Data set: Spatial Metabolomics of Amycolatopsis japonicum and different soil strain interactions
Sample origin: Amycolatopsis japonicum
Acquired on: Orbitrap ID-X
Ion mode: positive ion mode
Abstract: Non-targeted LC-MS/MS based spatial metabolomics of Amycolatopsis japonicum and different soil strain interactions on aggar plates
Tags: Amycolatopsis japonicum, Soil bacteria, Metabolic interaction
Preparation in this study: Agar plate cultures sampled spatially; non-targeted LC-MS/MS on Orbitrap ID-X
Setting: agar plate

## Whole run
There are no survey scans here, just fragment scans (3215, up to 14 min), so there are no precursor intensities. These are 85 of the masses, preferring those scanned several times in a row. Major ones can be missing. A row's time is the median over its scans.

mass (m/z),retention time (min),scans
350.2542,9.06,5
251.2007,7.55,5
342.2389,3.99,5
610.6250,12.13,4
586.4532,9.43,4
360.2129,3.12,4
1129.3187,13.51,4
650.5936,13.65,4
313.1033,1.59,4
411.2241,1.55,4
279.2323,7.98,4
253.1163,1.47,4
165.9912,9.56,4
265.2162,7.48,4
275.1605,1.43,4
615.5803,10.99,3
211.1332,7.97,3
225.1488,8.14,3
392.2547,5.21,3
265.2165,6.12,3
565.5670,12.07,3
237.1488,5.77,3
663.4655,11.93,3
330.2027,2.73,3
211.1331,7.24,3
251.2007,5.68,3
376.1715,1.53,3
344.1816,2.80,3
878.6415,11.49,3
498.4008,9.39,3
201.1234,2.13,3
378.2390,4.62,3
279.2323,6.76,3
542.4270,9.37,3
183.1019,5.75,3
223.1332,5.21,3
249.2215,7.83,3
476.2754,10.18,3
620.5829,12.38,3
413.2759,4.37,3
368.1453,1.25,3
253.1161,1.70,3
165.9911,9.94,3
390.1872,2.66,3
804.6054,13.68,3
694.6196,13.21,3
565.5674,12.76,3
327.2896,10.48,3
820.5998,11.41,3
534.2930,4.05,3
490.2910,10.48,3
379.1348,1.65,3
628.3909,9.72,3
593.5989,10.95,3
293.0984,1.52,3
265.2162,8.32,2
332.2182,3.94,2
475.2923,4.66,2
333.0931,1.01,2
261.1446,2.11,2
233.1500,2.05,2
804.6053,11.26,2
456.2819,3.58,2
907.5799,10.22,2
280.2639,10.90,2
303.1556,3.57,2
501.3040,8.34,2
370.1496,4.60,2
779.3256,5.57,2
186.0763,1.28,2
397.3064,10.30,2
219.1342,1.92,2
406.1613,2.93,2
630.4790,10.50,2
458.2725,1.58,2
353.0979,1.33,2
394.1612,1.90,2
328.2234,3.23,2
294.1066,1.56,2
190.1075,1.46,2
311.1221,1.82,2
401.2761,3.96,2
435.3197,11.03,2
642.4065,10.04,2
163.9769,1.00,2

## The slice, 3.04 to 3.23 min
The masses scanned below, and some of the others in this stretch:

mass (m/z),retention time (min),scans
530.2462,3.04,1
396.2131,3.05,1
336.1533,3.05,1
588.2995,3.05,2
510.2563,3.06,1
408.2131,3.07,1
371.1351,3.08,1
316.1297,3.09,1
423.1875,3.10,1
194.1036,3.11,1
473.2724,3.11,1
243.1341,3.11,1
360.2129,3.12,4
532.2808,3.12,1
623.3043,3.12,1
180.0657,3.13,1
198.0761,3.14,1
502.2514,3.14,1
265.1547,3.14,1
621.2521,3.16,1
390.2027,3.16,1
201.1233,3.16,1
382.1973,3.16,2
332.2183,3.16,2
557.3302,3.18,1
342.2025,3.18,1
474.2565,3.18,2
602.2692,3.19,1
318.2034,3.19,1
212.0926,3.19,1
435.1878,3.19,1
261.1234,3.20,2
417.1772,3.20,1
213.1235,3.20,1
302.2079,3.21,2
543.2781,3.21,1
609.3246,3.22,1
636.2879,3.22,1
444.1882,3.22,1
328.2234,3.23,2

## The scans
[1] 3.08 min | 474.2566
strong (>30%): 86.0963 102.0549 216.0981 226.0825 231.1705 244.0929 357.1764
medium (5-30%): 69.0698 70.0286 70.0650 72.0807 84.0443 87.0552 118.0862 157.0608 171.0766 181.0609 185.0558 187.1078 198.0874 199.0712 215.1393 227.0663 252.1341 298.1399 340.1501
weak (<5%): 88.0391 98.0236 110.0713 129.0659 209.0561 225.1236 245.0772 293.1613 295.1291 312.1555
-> Ion C20H36N5O8+, likely [M+H]+ of C20H35N5O8; structure open. Estimated probability 0.99. Class: Polypeptides.
Ranked candidates for C20H35N5O8 [M+H]+: CC(C)CC(NC(=O)C(CCC(=O)O)NC(=O)C(N)CC(N)=O)C(=O)NC(C(=O)O)C(C)C (in silico) (10%) | CCC(C)C(NC(=O)C(CCC(=O)O)NC(=O)C(N)CC(N)=O)C(=O)NC(C(=O)O)C(C)C (in silico) (3%) | something else (87%)
Peak formulas, by exact mass: 69.0698 = C5H9+ | 70.0286 = C3H4NO+ | 70.0650 = C4H8N+ | 72.0807 = C4H10N+ | 84.0443 = C4H6NO+ | 86.0963 = C5H12N+ | 87.0552 = C3H7N2O+ | 88.0391 = C3H6NO2+ | 102.0549 = C4H8NO2+ | 118.0862 = C5H12NO2+ | 129.0659 = C5H9N2O2+ | 157.0608 = C6H9N2O3+ | 171.0766 = C7H11N2O3+ | 181.0609 = C8H9N2O3+ | 185.0558 = C7H9N2O4+ | 187.1078 = C8H15N2O3+ | 198.0874 = C8H12N3O3+ | 199.0712 = C8H11N2O4+ | 215.1393 = C10H19N2O3+ | 216.0981 = C8H14N3O4+ | 226.0825 = C9H12N3O4+ | 227.0663 = C9H11N2O5+ | 231.1705 = C11H23N2O3+ | 244.0929 = C9H14N3O5+ | 252.1341 = C12H18N3O3+ | 298.1399 = C13H20N3O5+ | 340.1501 = C15H22N3O6+ | 357.1764 = C15H25N4O6+

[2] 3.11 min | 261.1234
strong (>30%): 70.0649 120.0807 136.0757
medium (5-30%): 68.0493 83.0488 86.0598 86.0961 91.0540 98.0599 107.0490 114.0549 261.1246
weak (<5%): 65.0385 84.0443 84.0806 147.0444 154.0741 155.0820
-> Ion C14H17N2O3+, likely [M+H]+ of C14H16N2O3; structure open. Estimated probability 0.92. Class: Carboxylic acids and derivatives.
Peak formulas, by exact mass: 65.0385 = C5H5+ | 68.0493 = C4H6N+ | 70.0649 = C4H8N+ | 83.0488 = C5H7O+ | 84.0443 = C4H6NO+ | 84.0806 = C5H10N+ | 86.0598 = C4H8NO+ | 86.0961 = C5H12N+ | 91.0540 = C7H7+ | 98.0599 = C5H8NO+ | 107.0490 = C7H7O+ | 114.0549 = C5H8NO2+ | 120.0807 = C8H10N+ | 136.0757 = C8H10NO+ | 261.1246 = C14H17N2O3+ precursor

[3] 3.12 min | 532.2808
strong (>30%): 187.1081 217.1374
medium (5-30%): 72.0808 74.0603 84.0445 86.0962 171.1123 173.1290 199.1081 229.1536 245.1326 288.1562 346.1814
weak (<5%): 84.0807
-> Fragments with one fitting formula: 86.0962 C5H12N+, 84.0445 C4H6NO+, 74.0603 C3H8NO+, 72.0808 C4H10N+.

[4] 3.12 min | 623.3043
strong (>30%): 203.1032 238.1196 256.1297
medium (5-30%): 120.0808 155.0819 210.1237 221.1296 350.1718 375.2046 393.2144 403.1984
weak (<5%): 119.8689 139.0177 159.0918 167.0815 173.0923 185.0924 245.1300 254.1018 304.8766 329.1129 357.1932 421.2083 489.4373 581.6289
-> Fragments with one fitting formula: 155.0819 C7H11N2O2+, 120.0808 C8H10N+. Often a marker: 120.0808 (phenylalanine immonium); isomers are possible.

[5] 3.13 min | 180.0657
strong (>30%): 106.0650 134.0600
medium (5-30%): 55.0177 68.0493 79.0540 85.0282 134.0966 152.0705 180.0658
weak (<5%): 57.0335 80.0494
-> Composition C9H10NO3+; not identified further. Estimated probability 1.00.
Ranked candidates: 2-pyrrol-1-ylpentanedioic acid, O=C(O)CCC(C(=O)O)n1cccc1 as [M+H-H2O]+ (21%) | 8-oxo-6,7-dihydro-5H-indolizine-5-carboxylic acid, O=C1CCC(C(=O)O)n2cccc21 as [M+H]+ (3%) | something else (76%)
Peak formulas, by exact mass: 55.0177 = C3H3O+ | 68.0493 = C4H6N+ | 79.0540 = C6H7+ | 85.0282 = C4H5O2+ (loss of C5H5NO) | 106.0650 = C7H8N+ (loss of C2H2O3) | 134.0600 = C8H8NO+ (loss of CH2O2) | 152.0705 = C8H10NO2+ (loss of CO) | 180.0658 = C9H10NO3+ precursor

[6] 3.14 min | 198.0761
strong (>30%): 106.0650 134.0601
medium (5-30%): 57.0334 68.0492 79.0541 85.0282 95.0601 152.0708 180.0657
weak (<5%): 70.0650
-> Ion C9H12NO4+, likely [M+H]+ of C9H11NO4; structure open. Estimated probability 0.91.
Ranked candidates for C9H11NO4 [M+H]+: 2-pyrrol-1-ylpentanedioic acid, O=C(O)CCC(C(=O)O)n1cccc1 (14%) | something else (86%)
Peak formulas, by exact mass: 57.0334 = C3H5O+ | 68.0492 = C4H6N+ | 79.0541 = C6H7+ | 85.0282 = C4H5O2+ | 106.0650 = C7H8N+ (loss of C2H4O4) | 134.0601 = C8H8NO+ (loss of CH2O2 + H2O) | 152.0708 = C8H10NO2+ (loss of CH2O2) | 180.0657 = C9H10NO3+ (loss of H2O)

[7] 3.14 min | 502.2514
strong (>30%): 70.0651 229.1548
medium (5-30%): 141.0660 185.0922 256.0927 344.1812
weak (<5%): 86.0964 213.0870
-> Ion C21H36N5O9+, likely [M+H]+ of C21H35N5O9; structure open. Estimated probability 1.00.
Peak formulas, by exact mass: 70.0651 = C4H8N+ | 141.0660 = C6H9N2O2+ | 185.0922 = C8H13N2O3+ | 229.1548 = C11H21N2O3+ | 256.0927 = C10H14N3O5+ | 344.1812 = C15H26N3O6+

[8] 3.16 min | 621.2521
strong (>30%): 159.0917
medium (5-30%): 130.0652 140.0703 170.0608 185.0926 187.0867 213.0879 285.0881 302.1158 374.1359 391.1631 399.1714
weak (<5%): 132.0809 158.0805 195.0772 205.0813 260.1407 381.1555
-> Ion formula probably C27H37N6O11+. Estimated probability 0.51.
Peak formulas, by exact mass: 130.0652 = C9H8N+ | 140.0703 = C7H10NO2+ | 159.0917 = C10H11N2+ | 170.0608 = C11H8NO+ | 185.0926 = C8H13N2O3+ | 187.0867 = C11H11N2O+ | 205.0813 = C7H13N2O5+ | 213.0879 = C10H9N6+ | 285.0881 = C16H9N6+

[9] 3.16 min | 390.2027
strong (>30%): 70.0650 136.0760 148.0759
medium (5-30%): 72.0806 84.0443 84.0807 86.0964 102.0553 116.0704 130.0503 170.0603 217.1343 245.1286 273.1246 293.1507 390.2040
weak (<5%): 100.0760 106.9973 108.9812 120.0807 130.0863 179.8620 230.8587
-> Ion C20H28N3O5+, likely [M+H]+ of C20H27N3O5; structure open. Estimated probability 0.78.
Peak formulas, by exact mass: 70.0650 = C4H8N+ | 72.0806 = C4H10N+ | 84.0443 = C4H6NO+ | 84.0807 = C5H10N+ | 86.0964 = C5H12N+ | 102.0553 = C4H8NO2+ | 106.9973 = C2H3O5+ | 116.0704 = C5H10NO2+ | 120.0807 = C8H10N+ | 130.0503 = C5H8NO3+ | 136.0760 = C8H10NO+ | 148.0759 = C9H10NO+ | 170.0603 = C11H8NO+ | 217.1343 = C13H17N2O+ | 245.1286 = C14H17N2O2+ | 390.2040 = C20H28N3O5+ precursor

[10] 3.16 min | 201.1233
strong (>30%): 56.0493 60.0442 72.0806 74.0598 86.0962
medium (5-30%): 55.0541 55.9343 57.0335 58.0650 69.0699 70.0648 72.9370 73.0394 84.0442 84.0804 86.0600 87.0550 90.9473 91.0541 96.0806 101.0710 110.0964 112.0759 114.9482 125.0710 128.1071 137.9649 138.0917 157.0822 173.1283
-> Composition C9H17N2O3+; not identified further. Estimated probability 1.00.
Ranked candidates for C9H16N2O3 [M+H]+: 3-[(1R)-1-hydroxyethyl]-6-propan-2-ylpiperazine-2,5-dione, CC(C)C1NC(=O)C(C(C)O)NC1=O (15%) | something else (85%)
Peak formulas, by exact mass: 55.0541 = C4H7+ | 56.0493 = C3H6N+ | 57.0335 = C3H5O+ | 58.0650 = C3H8N+ | 60.0442 = C2H6NO+ | 69.0699 = C5H9+ | 70.0648 = C4H8N+ | 72.0806 = C4H10N+ | 73.0394 = C2H5N2O+ | 74.0598 = C3H8NO+ | 84.0442 = C4H6NO+ | 84.0804 = C5H10N+ | 86.0600 = C4H8NO+ | 86.0962 = C5H12N+ | 87.0550 = C3H7N2O+ | 91.0541 = C7H7+ | 96.0806 = C6H10N+ | 101.0710 = C4H9N2O+ | 110.0964 = C7H12N+ (loss of C2H5NO3) | 112.0759 = C6H10NO+ (loss of C3H7NO2) | 125.0710 = C6H9N2O+ (loss of C3H8O2) | 128.1071 = C7H14NO+ (loss of C2H3NO2) | 138.0917 = C8H12NO+ (loss of CH5NO2) | 173.1283 = C8H17N2O2+ (loss of CO)

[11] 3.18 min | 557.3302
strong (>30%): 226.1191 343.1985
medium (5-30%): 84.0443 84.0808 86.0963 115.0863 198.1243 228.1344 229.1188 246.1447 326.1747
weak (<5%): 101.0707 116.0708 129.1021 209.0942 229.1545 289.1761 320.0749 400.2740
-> Ion C25H45N6O8+, likely [M+H]+ of C25H44N6O8; structure open. Estimated probability 0.96.
Peak formulas, by exact mass: 84.0443 = C4H6NO+ | 84.0808 = C5H10N+ | 86.0963 = C5H12N+ | 101.0707 = C4H9N2O+ | 115.0863 = C5H11N2O+ | 116.0708 = C5H10NO2+ | 129.1021 = C6H13N2O+ | 198.1243 = C9H16N3O2+ | 226.1191 = C10H16N3O3+ | 228.1344 = C10H18N3O3+ | 229.1545 = C11H21N2O3+ | 246.1447 = C10H20N3O4+

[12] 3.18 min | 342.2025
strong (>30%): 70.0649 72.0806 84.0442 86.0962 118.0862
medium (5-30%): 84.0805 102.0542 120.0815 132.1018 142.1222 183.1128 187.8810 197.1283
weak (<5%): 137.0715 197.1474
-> Composition C16H28N3O5+; not identified further. Estimated probability 1.00.
Ranked candidates: Glu-Ile-Val, CCC(C)C(NC(=O)C(N)CCC(=O)O)C(=O)NC(C(=O)O)C(C)C as [M+H-H2O]+ (11%) | CCC(C)C(NC(=O)C1CCC(=O)N1)C(=O)NC(C(=O)O)C(C)C as [M+H]+ (in silico) (9%) | something else (80%)
Peak formulas, by exact mass: 70.0649 = C4H8N+ | 72.0806 = C4H10N+ | 84.0442 = C4H6NO+ | 84.0805 = C5H10N+ | 86.0962 = C5H12N+ | 102.0542 = C4H8NO2+ | 118.0862 = C5H12NO2+ | 120.0815 = C8H10N+ | 132.1018 = C6H14NO2+ | 137.0715 = C7H9N2O+ | 142.1222 = C8H16NO+ | 183.1128 = C9H15N2O2+ | 197.1283 = C10H17N2O2+

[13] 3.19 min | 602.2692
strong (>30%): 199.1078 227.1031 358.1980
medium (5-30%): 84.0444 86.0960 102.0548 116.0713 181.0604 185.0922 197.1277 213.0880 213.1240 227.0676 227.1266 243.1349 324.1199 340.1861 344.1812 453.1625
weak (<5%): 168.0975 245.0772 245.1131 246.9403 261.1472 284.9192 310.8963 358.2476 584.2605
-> Ion C25H40N5O12+, likely [M+H]+ of C25H39N5O12; structure open. Estimated probability 0.98.
Peak formulas, by exact mass: 84.0444 = C4H6NO+ | 86.0960 = C5H12N+ | 102.0548 = C4H8NO2+ | 116.0713 = C5H10NO2+ | 181.0604 = C8H9N2O3+ | 185.0922 = C8H13N2O3+ | 197.1277 = C10H17N2O2+ | 199.1078 = C9H15N2O3+ | 213.1240 = C10H17N2O3+ | 227.1031 = C10H15N2O4+ | 245.0772 = C9H13N2O6+ | 245.1131 = C10H17N2O5+ | 340.1861 = C16H26N3O5+ | 344.1812 = C15H26N3O6+ | 358.1980 = C16H28N3O6+ | 358.2476 = C21H32N3O2+

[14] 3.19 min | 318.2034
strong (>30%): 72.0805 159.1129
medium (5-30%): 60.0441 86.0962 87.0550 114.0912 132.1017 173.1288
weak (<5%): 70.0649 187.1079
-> Ion C14H28N3O5+, likely [M+H]+ of C14H27N3O5; structure open. Estimated probability 0.99. Class: Carboxylic acids and derivatives.
Ranked candidates for C14H27N3O5 [M+H]+: Ser-Val-Leu, CC(C)CC(NC(=O)C(NC(=O)C(N)CO)C(C)C)C(=O)O (15%) | Ser-Val-Ile, CCC(C)C(NC(=O)C(NC(=O)C(N)CO)C(C)C)C(=O)O (12%) | something else (73%)
Peak formulas, by exact mass: 60.0441 = C2H6NO+ | 72.0805 = C4H10N+ | 86.0962 = C5H12N+ | 87.0550 = C3H7N2O+ | 114.0912 = C6H12NO+ | 132.1017 = C6H14NO2+ | 159.1129 = C7H15N2O2+ | 173.1288 = C8H17N2O2+ | 187.1079 = C8H15N2O3+

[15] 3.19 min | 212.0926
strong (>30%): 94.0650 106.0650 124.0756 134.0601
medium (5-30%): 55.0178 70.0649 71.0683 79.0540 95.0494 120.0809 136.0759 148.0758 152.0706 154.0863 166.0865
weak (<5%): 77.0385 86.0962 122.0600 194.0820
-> Ion C10H14NO4+, likely [M+H]+ of C10H13NO4; structure open. Estimated probability 0.99.
Ranked candidates for C10H13NO4 [M+H]+: Cc1c(CCC(=O)O)c[nH]c1C(=O)CO (in silico) (8%) | 3-[4-(carboxymethyl)-5-methyl-1H-pyrrol-3-yl]propanoic acid, Cc1[nH]cc(CCC(=O)O)c1CC(=O)O (8%) | 3-[4-(2-carboxyethyl)-1H-pyrrol-3-yl]propanoic acid, O=C(O)CCc1c[nH]cc1CCC(=O)O (7%) | 3-[5-(2-carboxyethyl)-1H-pyrrol-2-yl]propanoic acid, O=C(O)CCc1ccc(CCC(=O)O)[nH]1 (5%) | something else (72%)
Peak formulas, by exact mass: 55.0178 = C3H3O+ | 70.0649 = C4H8N+ | 79.0540 = C6H7+ | 94.0650 = C6H8N+ | 95.0494 = C6H7O+ | 106.0650 = C7H8N+ | 120.0809 = C8H10N+ (loss of C2H4O4) | 124.0756 = C7H10NO+ (loss of C3H4O3) | 134.0601 = C8H8NO+ (loss of C2H6O3) | 136.0759 = C8H10NO+ (loss of C2H4O3) | 148.0758 = C9H10NO+ (loss of CH2O2 + H2O) | 152.0706 = C8H10NO2+ (loss of C2H4O2) | 154.0863 = C8H12NO2+ (loss of C2H2O2) | 166.0865 = C9H12NO2+ (loss of CH2O2) | 194.0820 = C10H12NO3+ (loss of H2O)

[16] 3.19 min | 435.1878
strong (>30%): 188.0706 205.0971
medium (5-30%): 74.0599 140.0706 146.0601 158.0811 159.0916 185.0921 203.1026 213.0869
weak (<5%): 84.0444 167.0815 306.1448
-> Ion C20H27N4O7+, likely [M+H]+ of C20H26N4O7; structure open. Estimated probability 0.99.
Ranked candidates for C20H26N4O7 [M+H]+: CC(O)C(NC(=O)C(N)CCC(=O)O)C(=O)NC(Cc1c[nH]c2ccccc12)C(=O)O (45%) | something else (55%)
Peak formulas, by exact mass: 74.0599 = C3H8NO+ | 84.0444 = C4H6NO+ | 140.0706 = C7H10NO2+ | 146.0601 = C9H8NO+ | 158.0811 = C7H12NO3+ | 159.0916 = C10H11N2+ | 185.0921 = C8H13N2O3+ | 188.0706 = C11H10NO2+ | 203.1026 = C8H15N2O4+ | 205.0971 = C11H13N2O2+ | 213.0869 = C9H13N2O4+ | 306.1448 = C15H20N3O4+

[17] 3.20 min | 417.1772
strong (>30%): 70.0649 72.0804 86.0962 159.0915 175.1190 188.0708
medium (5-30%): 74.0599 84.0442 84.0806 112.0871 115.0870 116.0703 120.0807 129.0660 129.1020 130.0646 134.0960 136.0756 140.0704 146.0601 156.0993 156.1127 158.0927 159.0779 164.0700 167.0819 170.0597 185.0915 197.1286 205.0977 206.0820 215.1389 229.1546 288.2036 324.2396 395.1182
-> Ion C20H25N4O6+, likely [M+H]+ of C20H24N4O6; structure open. Estimated probability 0.81.
Peak formulas, by exact mass: 70.0649 = C4H8N+ | 72.0804 = C4H10N+ | 74.0599 = C3H8NO+ | 84.0442 = C4H6NO+ | 84.0806 = C5H10N+ | 86.0962 = C5H12N+ | 112.0871 = C5H10N3+ | 115.0870 = C5H11N2O+ | 116.0703 = C5H10NO2+ | 120.0807 = C8H10N+ | 129.0660 = C5H9N2O2+ | 129.1020 = C6H13N2O+ | 130.0646 = C9H8N+ | 134.0960 = C9H12N+ | 136.0756 = C8H10NO+ | 140.0704 = C7H10NO2+ | 146.0601 = C9H8NO+ | 156.1127 = C7H14N3O+ | 158.0927 = C6H12N3O2+ | 159.0915 = C10H11N2+ | 164.0700 = C9H10NO2+ | 167.0819 = C8H11N2O2+ | 170.0597 = C11H8NO+ | 175.1190 = C6H15N4O2+ | 185.0915 = C8H13N2O3+ | 188.0708 = C11H10NO2+ | 197.1286 = C10H17N2O2+ | 205.0977 = C11H13N2O2+ | 206.0820 = C11H12NO3+ | 215.1389 = C10H19N2O3+

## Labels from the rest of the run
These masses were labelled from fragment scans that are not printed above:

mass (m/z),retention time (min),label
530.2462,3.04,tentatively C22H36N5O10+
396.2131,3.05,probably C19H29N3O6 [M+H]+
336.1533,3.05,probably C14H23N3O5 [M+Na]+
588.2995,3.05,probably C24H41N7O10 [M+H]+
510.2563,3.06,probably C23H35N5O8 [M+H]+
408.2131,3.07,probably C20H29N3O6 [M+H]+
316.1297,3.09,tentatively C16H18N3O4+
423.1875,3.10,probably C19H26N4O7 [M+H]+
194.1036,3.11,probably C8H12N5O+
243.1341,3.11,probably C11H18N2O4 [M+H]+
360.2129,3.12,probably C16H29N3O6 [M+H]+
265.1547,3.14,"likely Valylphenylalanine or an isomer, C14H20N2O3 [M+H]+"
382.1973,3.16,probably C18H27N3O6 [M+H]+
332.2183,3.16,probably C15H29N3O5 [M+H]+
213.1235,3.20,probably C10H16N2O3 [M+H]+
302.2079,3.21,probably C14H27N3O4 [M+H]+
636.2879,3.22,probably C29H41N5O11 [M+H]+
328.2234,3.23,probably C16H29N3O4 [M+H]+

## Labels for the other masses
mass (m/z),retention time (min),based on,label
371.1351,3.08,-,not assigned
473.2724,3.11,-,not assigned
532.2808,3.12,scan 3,not assigned
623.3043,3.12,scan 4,not assigned
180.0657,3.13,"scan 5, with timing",probably [M+H-H2O]+ of the molecule that gives 198.0761 (C9H11NO4)
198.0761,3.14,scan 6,probably C9H11NO4 [M+H]+
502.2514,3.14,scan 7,probably C21H35N5O9 [M+H]+
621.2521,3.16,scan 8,tentatively C27H37N6O11+
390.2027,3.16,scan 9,probably C20H27N3O5 [M+H]+
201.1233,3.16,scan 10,C9H17N2O3+
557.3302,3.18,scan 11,probably C25H44N6O8 [M+H]+
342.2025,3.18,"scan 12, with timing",probably [M+H-H2O]+ of the molecule that gives 360.2129 (C16H29N3O6)
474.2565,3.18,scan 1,probably C20H35N5O8 [M+H]+
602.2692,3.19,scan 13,probably C25H39N5O12 [M+H]+
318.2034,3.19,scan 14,probably C14H27N3O5 [M+H]+
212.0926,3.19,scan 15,probably C10H13NO4 [M+H]+
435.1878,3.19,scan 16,probably C20H26N4O7 [M+H]+
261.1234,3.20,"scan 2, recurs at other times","probably C14H16N2O3 [M+H]+ (perhaps background, or a peak's tail)"
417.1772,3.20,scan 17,probably C20H24N4O6 [M+H]+
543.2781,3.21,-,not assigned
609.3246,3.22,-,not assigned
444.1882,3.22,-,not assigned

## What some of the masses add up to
- At 3.12 min, 2 masses probably come from one molecule, C16H29N3O6: 360.2129 [M+H]+ and 342.2025 [M+H-H2O]+.
- At 3.14 min, 2 masses probably come from one molecule, C9H11NO4: 198.0761 [M+H]+ and 180.0657 [M+H-H2O]+.